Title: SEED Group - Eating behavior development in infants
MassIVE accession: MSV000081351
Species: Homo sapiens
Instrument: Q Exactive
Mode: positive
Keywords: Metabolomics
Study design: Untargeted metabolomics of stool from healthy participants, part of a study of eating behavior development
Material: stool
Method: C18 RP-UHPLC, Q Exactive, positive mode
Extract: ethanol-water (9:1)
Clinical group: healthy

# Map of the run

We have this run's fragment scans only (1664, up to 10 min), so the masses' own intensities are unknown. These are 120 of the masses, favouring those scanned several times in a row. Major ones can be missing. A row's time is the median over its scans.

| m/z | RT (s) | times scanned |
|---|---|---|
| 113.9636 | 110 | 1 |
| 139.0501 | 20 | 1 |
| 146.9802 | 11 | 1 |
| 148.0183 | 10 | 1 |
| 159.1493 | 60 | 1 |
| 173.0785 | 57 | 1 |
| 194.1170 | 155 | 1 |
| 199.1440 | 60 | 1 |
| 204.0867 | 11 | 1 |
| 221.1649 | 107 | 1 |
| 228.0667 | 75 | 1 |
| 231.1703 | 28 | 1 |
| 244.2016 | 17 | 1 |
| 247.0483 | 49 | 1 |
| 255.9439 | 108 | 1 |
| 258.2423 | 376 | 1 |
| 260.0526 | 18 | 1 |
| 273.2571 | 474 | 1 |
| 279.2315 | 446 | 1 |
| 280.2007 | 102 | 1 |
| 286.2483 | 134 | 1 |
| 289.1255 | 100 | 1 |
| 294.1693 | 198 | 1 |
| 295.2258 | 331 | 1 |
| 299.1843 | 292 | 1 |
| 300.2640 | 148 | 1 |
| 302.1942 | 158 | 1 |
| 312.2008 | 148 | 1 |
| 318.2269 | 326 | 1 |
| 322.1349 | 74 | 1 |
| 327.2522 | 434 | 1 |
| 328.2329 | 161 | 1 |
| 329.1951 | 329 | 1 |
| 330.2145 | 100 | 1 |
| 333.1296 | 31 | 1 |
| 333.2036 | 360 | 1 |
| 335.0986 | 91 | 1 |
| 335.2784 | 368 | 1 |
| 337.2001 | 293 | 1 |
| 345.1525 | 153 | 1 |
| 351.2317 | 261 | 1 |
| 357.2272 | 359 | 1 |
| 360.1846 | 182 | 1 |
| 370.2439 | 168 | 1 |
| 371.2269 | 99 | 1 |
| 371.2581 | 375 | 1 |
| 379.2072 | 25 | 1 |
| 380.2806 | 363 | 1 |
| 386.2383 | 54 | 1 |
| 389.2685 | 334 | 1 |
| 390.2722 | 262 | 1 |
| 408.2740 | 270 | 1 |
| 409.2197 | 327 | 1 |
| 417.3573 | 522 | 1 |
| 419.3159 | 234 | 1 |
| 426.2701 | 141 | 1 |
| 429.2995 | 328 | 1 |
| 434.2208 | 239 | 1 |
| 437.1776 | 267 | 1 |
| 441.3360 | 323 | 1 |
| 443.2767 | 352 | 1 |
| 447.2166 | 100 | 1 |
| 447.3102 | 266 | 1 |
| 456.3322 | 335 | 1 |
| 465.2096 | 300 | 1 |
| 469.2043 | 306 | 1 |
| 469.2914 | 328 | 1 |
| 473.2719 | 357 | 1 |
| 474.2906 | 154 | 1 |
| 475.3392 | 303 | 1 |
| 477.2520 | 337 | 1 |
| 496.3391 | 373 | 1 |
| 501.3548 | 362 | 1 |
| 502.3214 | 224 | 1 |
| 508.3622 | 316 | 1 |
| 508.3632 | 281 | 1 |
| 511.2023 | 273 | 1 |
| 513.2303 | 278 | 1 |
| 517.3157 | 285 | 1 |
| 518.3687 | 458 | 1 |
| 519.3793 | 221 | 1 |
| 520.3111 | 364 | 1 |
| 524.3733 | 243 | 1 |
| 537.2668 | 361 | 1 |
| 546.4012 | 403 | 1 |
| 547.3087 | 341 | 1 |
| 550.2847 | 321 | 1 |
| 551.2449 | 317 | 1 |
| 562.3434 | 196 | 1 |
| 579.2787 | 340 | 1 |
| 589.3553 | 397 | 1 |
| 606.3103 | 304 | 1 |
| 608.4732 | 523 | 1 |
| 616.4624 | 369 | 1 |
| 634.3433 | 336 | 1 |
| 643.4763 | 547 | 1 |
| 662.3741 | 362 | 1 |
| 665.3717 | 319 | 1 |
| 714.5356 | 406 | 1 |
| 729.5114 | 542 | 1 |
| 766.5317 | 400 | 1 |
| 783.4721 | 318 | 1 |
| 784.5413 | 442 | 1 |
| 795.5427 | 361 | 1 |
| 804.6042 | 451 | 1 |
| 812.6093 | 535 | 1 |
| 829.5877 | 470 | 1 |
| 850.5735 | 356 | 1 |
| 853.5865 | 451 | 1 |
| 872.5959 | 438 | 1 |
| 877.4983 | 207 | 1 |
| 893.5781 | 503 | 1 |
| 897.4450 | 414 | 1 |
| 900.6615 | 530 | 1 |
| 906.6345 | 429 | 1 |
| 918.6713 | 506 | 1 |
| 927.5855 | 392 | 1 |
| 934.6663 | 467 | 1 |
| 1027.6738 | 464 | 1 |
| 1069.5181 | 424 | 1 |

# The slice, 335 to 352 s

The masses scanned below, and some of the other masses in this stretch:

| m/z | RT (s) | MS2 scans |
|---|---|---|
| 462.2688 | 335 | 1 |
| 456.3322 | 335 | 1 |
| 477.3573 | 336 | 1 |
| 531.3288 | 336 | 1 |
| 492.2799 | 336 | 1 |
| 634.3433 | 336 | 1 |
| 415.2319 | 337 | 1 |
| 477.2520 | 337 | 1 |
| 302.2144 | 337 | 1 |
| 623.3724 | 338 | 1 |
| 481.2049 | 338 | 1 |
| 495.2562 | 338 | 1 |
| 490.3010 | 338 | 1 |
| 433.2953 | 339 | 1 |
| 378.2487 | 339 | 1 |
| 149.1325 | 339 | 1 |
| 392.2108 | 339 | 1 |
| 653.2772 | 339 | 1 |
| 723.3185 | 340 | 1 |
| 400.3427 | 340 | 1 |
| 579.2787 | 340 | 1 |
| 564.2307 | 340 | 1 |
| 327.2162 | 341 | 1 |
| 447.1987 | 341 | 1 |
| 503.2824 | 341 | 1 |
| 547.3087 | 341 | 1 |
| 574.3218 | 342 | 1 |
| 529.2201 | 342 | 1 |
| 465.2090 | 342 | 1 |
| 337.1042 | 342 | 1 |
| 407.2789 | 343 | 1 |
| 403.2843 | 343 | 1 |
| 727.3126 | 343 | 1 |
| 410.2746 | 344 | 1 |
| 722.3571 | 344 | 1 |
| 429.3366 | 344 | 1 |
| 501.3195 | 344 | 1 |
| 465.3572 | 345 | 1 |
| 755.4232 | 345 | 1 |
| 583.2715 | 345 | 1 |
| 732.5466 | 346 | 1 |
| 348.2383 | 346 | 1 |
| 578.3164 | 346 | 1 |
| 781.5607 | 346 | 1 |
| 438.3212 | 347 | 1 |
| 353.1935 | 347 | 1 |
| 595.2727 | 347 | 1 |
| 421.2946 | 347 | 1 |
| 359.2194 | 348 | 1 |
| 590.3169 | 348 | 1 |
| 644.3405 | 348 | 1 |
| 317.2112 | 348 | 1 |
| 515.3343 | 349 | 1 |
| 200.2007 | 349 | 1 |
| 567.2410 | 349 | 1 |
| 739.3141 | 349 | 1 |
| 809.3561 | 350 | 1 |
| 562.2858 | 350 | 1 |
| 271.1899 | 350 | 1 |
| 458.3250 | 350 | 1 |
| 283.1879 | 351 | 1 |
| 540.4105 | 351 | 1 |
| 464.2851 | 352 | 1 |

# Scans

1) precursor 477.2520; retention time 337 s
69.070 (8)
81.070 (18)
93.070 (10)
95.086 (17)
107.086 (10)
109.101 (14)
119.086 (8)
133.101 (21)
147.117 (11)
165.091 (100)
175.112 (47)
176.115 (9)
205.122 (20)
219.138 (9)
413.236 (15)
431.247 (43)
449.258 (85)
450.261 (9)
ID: Neutral losses: CO to 449.258, CH2O2 to 431.247, CH2O2 + H2O to 413.236. Low-mass fragments fit 147.117 C11H15+, 119.086 C9H11+, 109.101 C8H13+, 107.086 C8H11+, 95.086 C7H11+, 93.070 C7H9+, 81.070 C6H9+, 69.070 C5H9+. Tentative formulas, best first: C32H33N2O2+ 0.22.

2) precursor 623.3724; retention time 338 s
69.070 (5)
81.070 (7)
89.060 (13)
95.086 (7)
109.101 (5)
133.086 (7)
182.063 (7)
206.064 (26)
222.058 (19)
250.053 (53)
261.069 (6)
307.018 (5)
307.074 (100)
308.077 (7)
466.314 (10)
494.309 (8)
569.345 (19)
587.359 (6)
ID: Low-mass fragments fit 95.086 C7H11+, 89.060 C4H9O2+, 81.070 C6H9+, 69.070 C5H9+. Tentative formulas, best first: C33H55N2O7S+ 0.14.

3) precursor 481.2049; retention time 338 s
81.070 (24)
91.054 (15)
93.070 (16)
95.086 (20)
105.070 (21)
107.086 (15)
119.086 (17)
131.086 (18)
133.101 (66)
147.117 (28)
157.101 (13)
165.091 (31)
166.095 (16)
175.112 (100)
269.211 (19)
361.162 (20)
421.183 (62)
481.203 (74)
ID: Likely formula C22H34O10 ([M+Na]+, ion C22H34NaO10+).
Assigned peaks: 481.203: precursor; 421.183: C20H30NaO8+ (C2H4O2 lost); 361.162: C18H26NaO6+; 269.211: C16H29O3+; 175.112: C12H15O+; 165.091: C10H13O2+; 157.101: C12H13+; 147.117: C11H15+; 131.086: C10H11+; 119.086: C9H11+; 107.086: C8H11+; 105.070: C8H9+; 95.086: C7H11+; 93.070: C7H9+; 91.054: C7H7+; 81.070: C6H9+

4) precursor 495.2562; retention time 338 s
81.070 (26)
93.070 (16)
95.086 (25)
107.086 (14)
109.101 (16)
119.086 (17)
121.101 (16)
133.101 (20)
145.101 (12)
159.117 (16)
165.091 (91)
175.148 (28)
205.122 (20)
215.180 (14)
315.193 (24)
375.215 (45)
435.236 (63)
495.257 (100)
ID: Likely formula C24H40O9 ([M+Na]+, ion C24H40NaO9+). A better scan would help confirm this.
Assigned peaks: 495.257: precursor; 435.236: C22H36NaO7+ (C2H4O2 lost); 375.215: C20H32NaO5+; 315.193: C18H28NaO3+; 215.180: C16H23+; 205.122: C13H17O2+; 175.148: C13H19+; 165.091: C10H13O2+; 159.117: C12H15+; 145.101: C11H13+; 121.101: C9H13+; 119.086: C9H11+; 109.101: C8H13+; 107.086: C8H11+; 95.086: C7H11+; 93.070: C7H9+; 81.070: C6H9+

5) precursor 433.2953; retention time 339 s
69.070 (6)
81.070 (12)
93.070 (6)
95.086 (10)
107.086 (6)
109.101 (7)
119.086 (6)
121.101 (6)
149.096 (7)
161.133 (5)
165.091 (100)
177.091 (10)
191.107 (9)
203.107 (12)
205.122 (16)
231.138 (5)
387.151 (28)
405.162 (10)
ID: Best ion formula, uncertain: C26H41O5+.
Assigned peaks: 231.138: C15H19O2+; 205.122: C13H17O2+; 203.107: C13H15O2+; 191.107: C12H15O2+; 177.091: C11H13O2+; 165.091: C10H13O2+; 161.133: C12H17+; 149.096: C10H13O+; 121.101: C9H13+; 119.086: C9H11+; 109.101: C8H13+; 107.086: C8H11+; 95.086: C7H11+; 93.070: C7H9+; 81.070: C6H9+; 69.070: C5H9+

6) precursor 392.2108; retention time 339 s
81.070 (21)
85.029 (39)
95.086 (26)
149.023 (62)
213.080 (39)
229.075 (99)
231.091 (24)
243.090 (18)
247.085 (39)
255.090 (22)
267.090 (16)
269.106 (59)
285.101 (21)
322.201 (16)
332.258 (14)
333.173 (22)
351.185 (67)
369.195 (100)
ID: Probably not a sample metabolite as such: iron adduct ion, FeC18H37N2O2Na+.

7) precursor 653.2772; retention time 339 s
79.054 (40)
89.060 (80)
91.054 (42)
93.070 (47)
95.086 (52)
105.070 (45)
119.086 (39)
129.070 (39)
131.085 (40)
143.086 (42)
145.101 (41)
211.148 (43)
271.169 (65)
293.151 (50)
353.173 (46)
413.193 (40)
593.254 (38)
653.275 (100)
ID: Low-mass fragments fit 145.101 C11H13+, 143.086 C11H11+, 131.085 C10H11+, 129.070 C10H9+, 119.086 C9H11+, 105.070 C8H9+, 95.086 C7H11+, 93.070 C7H9+, 91.054 C7H7+, 89.060 C4H9O2+, 79.054 C6H7+. Tentative formulas, best first: C25H50O17P+ 0.20; C30H46NaO14+ 0.08.

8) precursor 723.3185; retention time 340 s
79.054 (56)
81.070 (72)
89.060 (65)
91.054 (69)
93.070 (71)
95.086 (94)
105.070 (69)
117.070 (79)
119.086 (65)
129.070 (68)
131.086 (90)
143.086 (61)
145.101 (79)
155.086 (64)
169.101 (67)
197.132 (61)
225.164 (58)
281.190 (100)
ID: Low-mass fragments fit 169.101 C13H13+, 155.086 C12H11+, 145.101 C11H13+, 143.086 C11H11+, 131.086 C10H11+, 129.070 C10H9+, 119.086 C9H11+, 117.070 C9H9+, 105.070 C8H9+, 95.086 C7H11+, 93.070 C7H9+, 91.054 C7H7+, 89.060 C4H9O2+, 81.070 C6H9+, 79.054 C6H7+. Tentative formulas, best first: C31H51N2O17+ 0.27; C36H51O15+ 0.13; C34H52NaO15+ 0.09.

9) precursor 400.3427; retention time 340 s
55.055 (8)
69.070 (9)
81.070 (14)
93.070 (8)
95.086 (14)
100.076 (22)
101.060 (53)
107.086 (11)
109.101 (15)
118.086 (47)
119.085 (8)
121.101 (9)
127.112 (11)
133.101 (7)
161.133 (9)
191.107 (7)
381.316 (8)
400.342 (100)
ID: Best ion formula, uncertain: C23H46NO4+.
Assigned peaks: 400.342: precursor; 191.107: C12H15O2+; 161.133: C12H17+; 127.112: C8H15O+; 121.101: C9H13+; 119.085: C9H11+; 118.086: C5H12NO2+; 109.101: C8H13+; 107.086: C8H11+; 101.060: C5H9O2+; 100.076: C5H10NO+; 95.086: C7H11+; 93.070: C7H9+; 81.070: C6H9+; 69.070: C5H9+; 55.055: C4H7+

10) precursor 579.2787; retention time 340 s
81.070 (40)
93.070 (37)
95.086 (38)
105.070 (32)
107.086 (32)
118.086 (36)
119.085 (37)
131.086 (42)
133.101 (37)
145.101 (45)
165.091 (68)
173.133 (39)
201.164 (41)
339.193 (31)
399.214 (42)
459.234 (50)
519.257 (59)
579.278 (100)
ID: Best ion formula, uncertain: C28H44NaO11+.
Assigned peaks: 579.278: precursor; 519.257: C26H40NaO9+ (C2H4O2 lost); 459.234: C24H36NaO7+; 399.214: C22H32NaO5+; 339.193: C20H28NaO3+; 201.164: C15H21+; 173.133: C13H17+; 165.091: C10H13O2+; 145.101: C11H13+; 131.086: C10H11+; 119.085: C9H11+; 107.086: C8H11+; 105.070: C8H9+; 95.086: C7H11+; 93.070: C7H9+; 81.070: C6H9+

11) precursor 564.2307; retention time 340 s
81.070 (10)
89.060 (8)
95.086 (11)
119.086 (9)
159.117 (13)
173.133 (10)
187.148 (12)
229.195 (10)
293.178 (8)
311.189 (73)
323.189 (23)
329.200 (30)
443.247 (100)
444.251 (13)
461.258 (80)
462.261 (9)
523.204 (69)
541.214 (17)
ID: Low-mass fragments fit 173.133 C13H17+, 159.117 C12H15+, 119.086 C9H11+, 95.086 C7H11+, 89.060 C4H9O2+, 81.070 C6H9+.

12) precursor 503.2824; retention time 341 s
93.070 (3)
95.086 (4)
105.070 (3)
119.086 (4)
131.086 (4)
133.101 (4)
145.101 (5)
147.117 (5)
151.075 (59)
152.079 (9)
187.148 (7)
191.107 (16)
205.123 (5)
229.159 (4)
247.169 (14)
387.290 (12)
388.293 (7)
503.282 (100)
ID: Best ion formula, uncertain: C23H44NaO10+. This ion alone may not settle the call.
Assigned peaks: 503.282: precursor; 247.169: C16H23O2+; 229.159: C16H21O+; 205.123: C13H17O2+; 191.107: C12H15O2+; 187.148: C14H19+; 151.075: C9H11O2+; 147.117: C11H15+; 145.101: C11H13+; 131.086: C10H11+; 119.086: C9H11+; 105.070: C8H9+; 95.086: C7H11+; 93.070: C7H9+

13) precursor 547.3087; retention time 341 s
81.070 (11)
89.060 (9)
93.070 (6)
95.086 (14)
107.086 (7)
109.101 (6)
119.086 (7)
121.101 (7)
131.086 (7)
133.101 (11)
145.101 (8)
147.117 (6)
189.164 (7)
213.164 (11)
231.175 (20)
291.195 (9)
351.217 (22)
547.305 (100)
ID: Low-mass fragments fit 147.117 C11H15+, 145.101 C11H13+, 131.086 C10H11+, 121.101 C9H13+, 119.086 C9H11+, 109.101 C8H13+, 107.086 C8H11+, 95.086 C7H11+, 93.070 C7H9+, 89.060 C4H9O2+, 81.070 C6H9+.

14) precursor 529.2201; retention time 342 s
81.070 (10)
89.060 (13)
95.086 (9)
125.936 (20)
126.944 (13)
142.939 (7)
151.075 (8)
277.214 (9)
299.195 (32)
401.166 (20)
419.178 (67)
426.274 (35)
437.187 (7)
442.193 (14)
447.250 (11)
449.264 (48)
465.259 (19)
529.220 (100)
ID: Neutral losses: SO3 to 449.264. Low-mass fragments fit 95.086 C7H11+, 89.060 C4H9O2+, 81.070 C6H9+.

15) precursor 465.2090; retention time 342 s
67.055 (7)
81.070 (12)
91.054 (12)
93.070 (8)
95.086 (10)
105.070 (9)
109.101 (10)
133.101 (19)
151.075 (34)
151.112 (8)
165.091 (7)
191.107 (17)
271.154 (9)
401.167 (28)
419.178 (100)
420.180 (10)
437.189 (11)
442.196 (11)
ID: Low-mass fragments fit 151.112 C10H15O+, 109.101 C8H13+, 105.070 C8H9+, 95.086 C7H11+, 93.070 C7H9+, 91.054 C7H7+, 81.070 C6H9+, 67.055 C5H7+.

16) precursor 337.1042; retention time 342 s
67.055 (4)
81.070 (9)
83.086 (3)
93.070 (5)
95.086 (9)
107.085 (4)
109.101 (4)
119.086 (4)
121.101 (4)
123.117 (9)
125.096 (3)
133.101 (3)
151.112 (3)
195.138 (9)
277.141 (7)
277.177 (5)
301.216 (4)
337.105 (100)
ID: The ion is C18H18NaO5+. This ion alone may not settle the call.
Assigned peaks: 337.105: precursor; 151.112: C10H15O+; 125.096: C8H13O+; 121.101: C9H13+; 119.086: C9H11+; 109.101: C8H13+; 107.085: C8H11+; 95.086: C7H11+; 93.070: C7H9+; 83.086: C6H11+; 81.070: C6H9+; 67.055: C5H7+

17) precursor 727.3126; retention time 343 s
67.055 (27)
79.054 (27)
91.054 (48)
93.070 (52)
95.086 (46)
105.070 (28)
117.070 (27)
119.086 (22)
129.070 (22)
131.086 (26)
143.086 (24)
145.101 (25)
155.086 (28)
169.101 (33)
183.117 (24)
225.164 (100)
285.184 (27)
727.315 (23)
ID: Tentative formulas, best first: C30H51N2O18+ 0.74; C42H47O11+ 0.15. If C30H51N2O18+: fragment formulas: 285.184 C19H25O2+, 225.164 C17H21+, 183.117 C14H15+, 169.101 C13H13+, 155.086 C12H11+, 145.101 C11H13+, 143.086 C11H11+, 131.086 C10H11+, 129.070 C10H9+, 119.086 C9H11+, 117.070 C9H9+, 105.070 C8H9+, 95.086 C7H11+, 93.070 C7H9+, 91.054 C7H7+, 79.054 C6H7+, 67.055 C5H7+.

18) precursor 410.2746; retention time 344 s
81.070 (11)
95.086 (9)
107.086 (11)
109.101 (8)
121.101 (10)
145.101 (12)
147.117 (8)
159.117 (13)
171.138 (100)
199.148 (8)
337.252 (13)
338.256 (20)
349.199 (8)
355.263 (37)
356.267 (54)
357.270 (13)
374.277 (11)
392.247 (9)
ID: Best ion formula, uncertain: C19H40NO8+. This ion alone may not settle the call.

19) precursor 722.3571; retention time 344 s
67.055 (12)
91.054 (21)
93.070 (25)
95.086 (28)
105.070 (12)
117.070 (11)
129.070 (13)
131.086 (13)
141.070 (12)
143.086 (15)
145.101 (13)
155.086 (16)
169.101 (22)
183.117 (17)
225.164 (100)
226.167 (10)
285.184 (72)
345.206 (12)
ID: Tentative formulas, best first: C33H56NO16+ 0.54. If right, neutral C33H52O16, [M+NH4]+. If C33H56NO16+: peaks explained: 345.206 C21H29O4+, 285.184 C19H25O2+, 225.164 C17H21+, 183.117 C14H15+, 169.101 C13H13+, 155.086 C12H11+, 145.101 C11H13+, 143.086 C11H11+, 141.070 C11H9+, 131.086 C10H11+, 129.070 C10H9+, 117.070 C9H9+, 105.070 C8H9+, 95.086 C7H11+, 93.070 C7H9+, 91.054 C7H7+, 67.055 C5H7+.

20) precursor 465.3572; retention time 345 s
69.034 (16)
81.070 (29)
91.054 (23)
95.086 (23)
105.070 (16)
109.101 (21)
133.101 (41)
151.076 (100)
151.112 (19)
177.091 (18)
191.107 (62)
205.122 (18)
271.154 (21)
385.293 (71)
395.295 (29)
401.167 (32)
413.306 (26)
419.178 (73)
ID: Best ion formula, uncertain: C28H49O5+. This ion alone may not settle the call.
Assigned peaks: 413.306: C27H41O3+; 395.295: C27H39O2+; 385.293: C22H41O5+ (C6H8 lost); 271.154: C14H23O5+; 205.122: C13H17O2+; 191.107: C12H15O2+; 177.091: C11H13O2+; 151.112: C10H15O+; 151.076: C9H11O2+; 109.101: C8H13+; 105.070: C8H9+; 95.086: C7H11+; 91.054: C7H7+; 81.070: C6H9+; 69.034: C4H5O+

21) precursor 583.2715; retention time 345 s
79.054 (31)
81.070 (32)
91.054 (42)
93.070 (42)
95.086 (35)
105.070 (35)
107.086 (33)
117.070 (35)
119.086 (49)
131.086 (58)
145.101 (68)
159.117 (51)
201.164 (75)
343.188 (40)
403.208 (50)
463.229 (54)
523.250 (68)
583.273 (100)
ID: Likely formula C27H44O12 ([M+Na]+, ion C27H44NaO12+). This ion alone may not settle the call.
Assigned peaks: 583.273: precursor; 523.250: C25H40NaO10+ (C2H4O2 lost); 463.229: C23H36NaO8+; 403.208: C21H32NaO6+; 343.188: C19H28NaO4+; 201.164: C15H21+; 159.117: C12H15+; 145.101: C11H13+; 131.086: C10H11+; 119.086: C9H11+; 117.070: C9H9+; 107.086: C8H11+; 105.070: C8H9+; 95.086: C7H11+; 93.070: C7H9+; 91.054: C7H7+; 81.070: C6H9+; 79.054: C6H7+

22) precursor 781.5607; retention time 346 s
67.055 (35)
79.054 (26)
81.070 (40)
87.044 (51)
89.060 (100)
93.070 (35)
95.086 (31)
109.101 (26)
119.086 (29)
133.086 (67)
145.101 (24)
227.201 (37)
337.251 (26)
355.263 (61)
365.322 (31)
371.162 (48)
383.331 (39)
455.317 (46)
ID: Low-mass fragments fit 145.101 C11H13+, 119.086 C9H11+, 109.101 C8H13+, 95.086 C7H11+, 93.070 C7H9+, 89.060 C4H9O2+, 87.044 C4H7O2+, 81.070 C6H9+, 79.054 C6H7+, 67.055 C5H7+.

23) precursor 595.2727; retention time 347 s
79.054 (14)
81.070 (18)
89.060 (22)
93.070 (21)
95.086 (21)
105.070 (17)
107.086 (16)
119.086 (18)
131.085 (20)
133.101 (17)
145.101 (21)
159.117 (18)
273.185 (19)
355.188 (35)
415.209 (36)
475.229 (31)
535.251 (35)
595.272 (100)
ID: Best ion formula, uncertain: C28H44NaO12+. This ion alone may not settle the call.
Assigned peaks: 595.272: precursor; 535.251: C26H40NaO10+ (C2H4O2 lost); 475.229: C24H36NaO8+; 415.209: C22H32NaO6+; 355.188: C20H28NaO4+; 273.185: C18H25O2+; 159.117: C12H15+; 145.101: C11H13+; 131.085: C10H11+; 119.086: C9H11+; 107.086: C8H11+; 105.070: C8H9+; 95.086: C7H11+; 93.070: C7H9+; 89.060: C4H9O2+; 81.070: C6H9+; 79.054: C6H7+

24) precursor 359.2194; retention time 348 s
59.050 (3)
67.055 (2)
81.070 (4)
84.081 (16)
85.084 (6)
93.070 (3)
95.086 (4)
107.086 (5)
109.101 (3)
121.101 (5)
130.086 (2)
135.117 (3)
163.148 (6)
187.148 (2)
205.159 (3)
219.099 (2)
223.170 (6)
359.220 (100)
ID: Low-mass fragments fit 163.148 C12H19+, 135.117 C10H15+, 130.086 C6H12NO2+, 121.101 C9H13+, 109.101 C8H13+, 107.086 C8H11+, 95.086 C7H11+, 93.070 C7H9+, 84.081 C5H10N+, 81.070 C6H9+, 67.055 C5H7+, 59.050 C3H7O+.

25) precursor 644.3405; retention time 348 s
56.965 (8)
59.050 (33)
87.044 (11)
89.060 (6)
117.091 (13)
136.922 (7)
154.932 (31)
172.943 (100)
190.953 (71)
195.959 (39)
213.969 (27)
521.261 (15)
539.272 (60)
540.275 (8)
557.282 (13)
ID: Low-mass fragments fit 117.091 C6H13O2+, 89.060 C4H9O2+, 87.044 C4H7O2+, 59.050 C3H7O+.

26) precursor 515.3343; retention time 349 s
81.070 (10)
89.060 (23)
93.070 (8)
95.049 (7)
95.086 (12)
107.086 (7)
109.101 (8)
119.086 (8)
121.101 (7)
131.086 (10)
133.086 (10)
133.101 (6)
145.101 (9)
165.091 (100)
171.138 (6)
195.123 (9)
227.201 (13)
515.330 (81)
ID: Low-mass fragments fit 145.101 C11H13+, 131.086 C10H11+, 121.101 C9H13+, 119.086 C9H11+, 109.101 C8H13+, 107.086 C8H11+, 95.086 C7H11+, 95.049 C6H7O+, 93.070 C7H9+, 89.060 C4H9O2+, 81.070 C6H9+. Tentative formulas, best first: C31H47O6+ 0.30.

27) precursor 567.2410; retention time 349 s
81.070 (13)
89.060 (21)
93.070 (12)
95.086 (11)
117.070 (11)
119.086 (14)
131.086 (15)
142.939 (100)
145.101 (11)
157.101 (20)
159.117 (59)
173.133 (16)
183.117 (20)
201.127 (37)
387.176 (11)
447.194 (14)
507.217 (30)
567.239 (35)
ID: Low-mass fragments fit 173.133 C13H17+, 159.117 C12H15+, 157.101 C12H13+, 145.101 C11H13+, 131.086 C10H11+, 119.086 C9H11+, 117.070 C9H9+, 95.086 C7H11+, 93.070 C7H9+, 89.060 C4H9O2+, 81.070 C6H9+.

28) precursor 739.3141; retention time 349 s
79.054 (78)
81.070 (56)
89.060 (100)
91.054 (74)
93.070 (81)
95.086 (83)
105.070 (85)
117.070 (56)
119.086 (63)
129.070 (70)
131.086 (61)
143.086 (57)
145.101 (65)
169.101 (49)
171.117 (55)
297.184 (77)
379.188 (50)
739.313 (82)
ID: Low-mass fragments fit 171.117 C13H15+, 169.101 C13H13+, 145.101 C11H13+, 143.086 C11H11+, 131.086 C10H11+, 129.070 C10H9+, 119.086 C9H11+, 117.070 C9H9+, 105.070 C8H9+, 95.086 C7H11+, 93.070 C7H9+, 91.054 C7H7+, 89.060 C4H9O2+, 81.070 C6H9+, 79.054 C6H7+. Tentative formulas, best first: C29H56O19P+ 0.43; C31H51N2O18+ 0.43; C34H52NaO16+ 0.13.

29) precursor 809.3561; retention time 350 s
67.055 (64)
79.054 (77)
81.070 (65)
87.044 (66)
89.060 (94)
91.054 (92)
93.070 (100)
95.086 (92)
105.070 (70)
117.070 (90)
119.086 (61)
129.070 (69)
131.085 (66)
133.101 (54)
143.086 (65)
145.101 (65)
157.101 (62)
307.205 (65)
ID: Low-mass fragments fit 157.101 C12H13+, 145.101 C11H13+, 143.086 C11H11+, 131.085 C10H11+, 129.070 C10H9+, 119.086 C9H11+, 117.070 C9H9+, 105.070 C8H9+, 95.086 C7H11+, 93.070 C7H9+, 91.054 C7H7+, 89.060 C4H9O2+, 87.044 C4H7O2+, 81.070 C6H9+, 79.054 C6H7+, 67.055 C5H7+.

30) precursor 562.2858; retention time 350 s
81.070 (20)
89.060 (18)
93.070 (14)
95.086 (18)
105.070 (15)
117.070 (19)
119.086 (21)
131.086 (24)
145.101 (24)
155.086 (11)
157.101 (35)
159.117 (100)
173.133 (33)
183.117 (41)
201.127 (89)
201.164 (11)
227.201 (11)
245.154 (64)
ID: Best ion formula, uncertain: C26H44NO12+.
Assigned peaks: 245.154: C16H21O2+; 227.201: C14H27O2+; 201.164: C15H21+; 201.127: C14H17O+; 183.117: C14H15+; 173.133: C13H17+; 159.117: C12H15+; 157.101: C12H13+; 155.086: C12H11+; 145.101: C11H13+; 131.086: C10H11+; 119.086: C9H11+; 117.070: C9H9+; 105.070: C8H9+; 95.086: C7H11+; 93.070: C7H9+; 89.060: C4H9O2+; 81.070: C6H9+

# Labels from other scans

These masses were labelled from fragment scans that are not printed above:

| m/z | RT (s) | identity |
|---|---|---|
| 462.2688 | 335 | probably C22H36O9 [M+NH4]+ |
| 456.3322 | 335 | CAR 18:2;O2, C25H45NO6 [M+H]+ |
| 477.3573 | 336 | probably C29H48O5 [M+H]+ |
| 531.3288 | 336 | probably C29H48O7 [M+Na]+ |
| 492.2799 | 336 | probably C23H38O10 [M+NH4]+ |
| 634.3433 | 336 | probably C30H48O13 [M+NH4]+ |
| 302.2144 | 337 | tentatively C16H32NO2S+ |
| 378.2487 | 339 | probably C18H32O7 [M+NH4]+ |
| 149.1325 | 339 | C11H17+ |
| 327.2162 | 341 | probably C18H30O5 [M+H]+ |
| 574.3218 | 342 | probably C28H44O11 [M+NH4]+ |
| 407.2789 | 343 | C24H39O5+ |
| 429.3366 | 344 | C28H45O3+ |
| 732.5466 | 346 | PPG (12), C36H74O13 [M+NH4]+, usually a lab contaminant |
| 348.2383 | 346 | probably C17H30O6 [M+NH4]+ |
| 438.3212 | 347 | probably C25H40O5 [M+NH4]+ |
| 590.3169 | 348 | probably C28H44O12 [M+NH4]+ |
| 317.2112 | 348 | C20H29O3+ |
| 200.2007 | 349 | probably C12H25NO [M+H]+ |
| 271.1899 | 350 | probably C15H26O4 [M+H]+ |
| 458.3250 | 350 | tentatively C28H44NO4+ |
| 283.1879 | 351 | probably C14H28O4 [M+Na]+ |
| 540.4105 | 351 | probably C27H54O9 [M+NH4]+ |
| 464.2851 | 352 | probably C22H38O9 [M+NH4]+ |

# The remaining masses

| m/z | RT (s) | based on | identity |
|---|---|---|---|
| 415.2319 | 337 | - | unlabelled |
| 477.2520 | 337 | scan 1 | unlabelled |
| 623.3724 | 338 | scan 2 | unlabelled |
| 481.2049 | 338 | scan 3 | probably C22H34O10 [M+Na]+ |
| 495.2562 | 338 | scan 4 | probably C24H40O9 [M+Na]+ |
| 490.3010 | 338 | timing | probably [M+NH4]+ of the molecule that gives 495.2562 (C24H40O9) |
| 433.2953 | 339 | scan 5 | tentatively C26H41O5+ |
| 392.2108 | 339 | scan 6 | probably an iron adduct ion |
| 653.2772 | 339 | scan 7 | unlabelled |
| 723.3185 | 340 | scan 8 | unlabelled |
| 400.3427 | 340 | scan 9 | tentatively C23H46NO4+ |
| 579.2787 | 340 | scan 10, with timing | probably [M+Na]+ of the molecule that gives 574.3218 (C28H44O11) |
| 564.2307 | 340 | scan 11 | unlabelled |
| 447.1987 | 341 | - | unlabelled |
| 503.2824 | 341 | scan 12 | tentatively C23H44NaO10+ |
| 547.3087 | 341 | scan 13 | unlabelled |
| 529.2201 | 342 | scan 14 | unlabelled |
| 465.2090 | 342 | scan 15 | unlabelled |
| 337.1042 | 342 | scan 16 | probably C18H18NaO5+ |
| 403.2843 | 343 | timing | probably [M+H-H2O]+ of the molecule that gives 438.3212 (C25H40O5) |
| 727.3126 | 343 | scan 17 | unlabelled |
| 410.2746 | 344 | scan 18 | tentatively C19H40NO8+ |
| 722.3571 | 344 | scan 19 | unlabelled |
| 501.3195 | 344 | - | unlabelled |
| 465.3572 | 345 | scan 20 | tentatively C28H49O5+ |
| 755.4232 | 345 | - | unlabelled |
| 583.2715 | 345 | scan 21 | probably C27H44O12 [M+Na]+ |
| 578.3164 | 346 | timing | probably [M+NH4]+ of the molecule that gives 583.2715 (C27H44O12) |
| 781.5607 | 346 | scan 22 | unlabelled |
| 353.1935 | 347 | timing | probably [M+Na]+ of the molecule that gives 348.2383 (C17H30O6) |
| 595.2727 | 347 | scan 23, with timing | probably [M+Na]+ of the molecule that gives 590.3169 (C28H44O12) |
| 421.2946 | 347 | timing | probably [M+H]+ of the molecule that gives 438.3212 (C25H40O5) |
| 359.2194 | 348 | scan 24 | unlabelled |
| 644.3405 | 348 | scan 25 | unlabelled |
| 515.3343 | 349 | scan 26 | unlabelled |
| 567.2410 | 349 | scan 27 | unlabelled |
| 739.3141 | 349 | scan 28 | unlabelled |
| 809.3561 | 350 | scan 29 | unlabelled |
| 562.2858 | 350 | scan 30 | tentatively C26H44NO12+ |

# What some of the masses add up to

- At 338 s, 2 masses probably come from one molecule, C24H40O9: 495.2562 [M+Na]+ and 490.3010 [M+NH4]+.
- At 342 s, 2 masses probably come from one molecule, C28H44O11: 574.3218 [M+NH4]+ and 579.2787 [M+Na]+.
- At 345 s, 2 masses probably come from one molecule, C27H44O12: 583.2715 [M+Na]+ and 578.3164 [M+NH4]+.
- At 346 s, 2 masses probably come from one molecule, C17H30O6: 348.2383 [M+NH4]+ and 353.1935 [M+Na]+.
- At 347 s, 3 masses probably come from one molecule, C25H40O5: 438.3212 [M+NH4]+, 421.2946 [M+H]+ and 403.2843 [M+H-H2O]+.
- At 348 s, 2 masses probably come from one molecule, C28H44O12: 590.3169 [M+NH4]+ and 595.2727 [M+Na]+.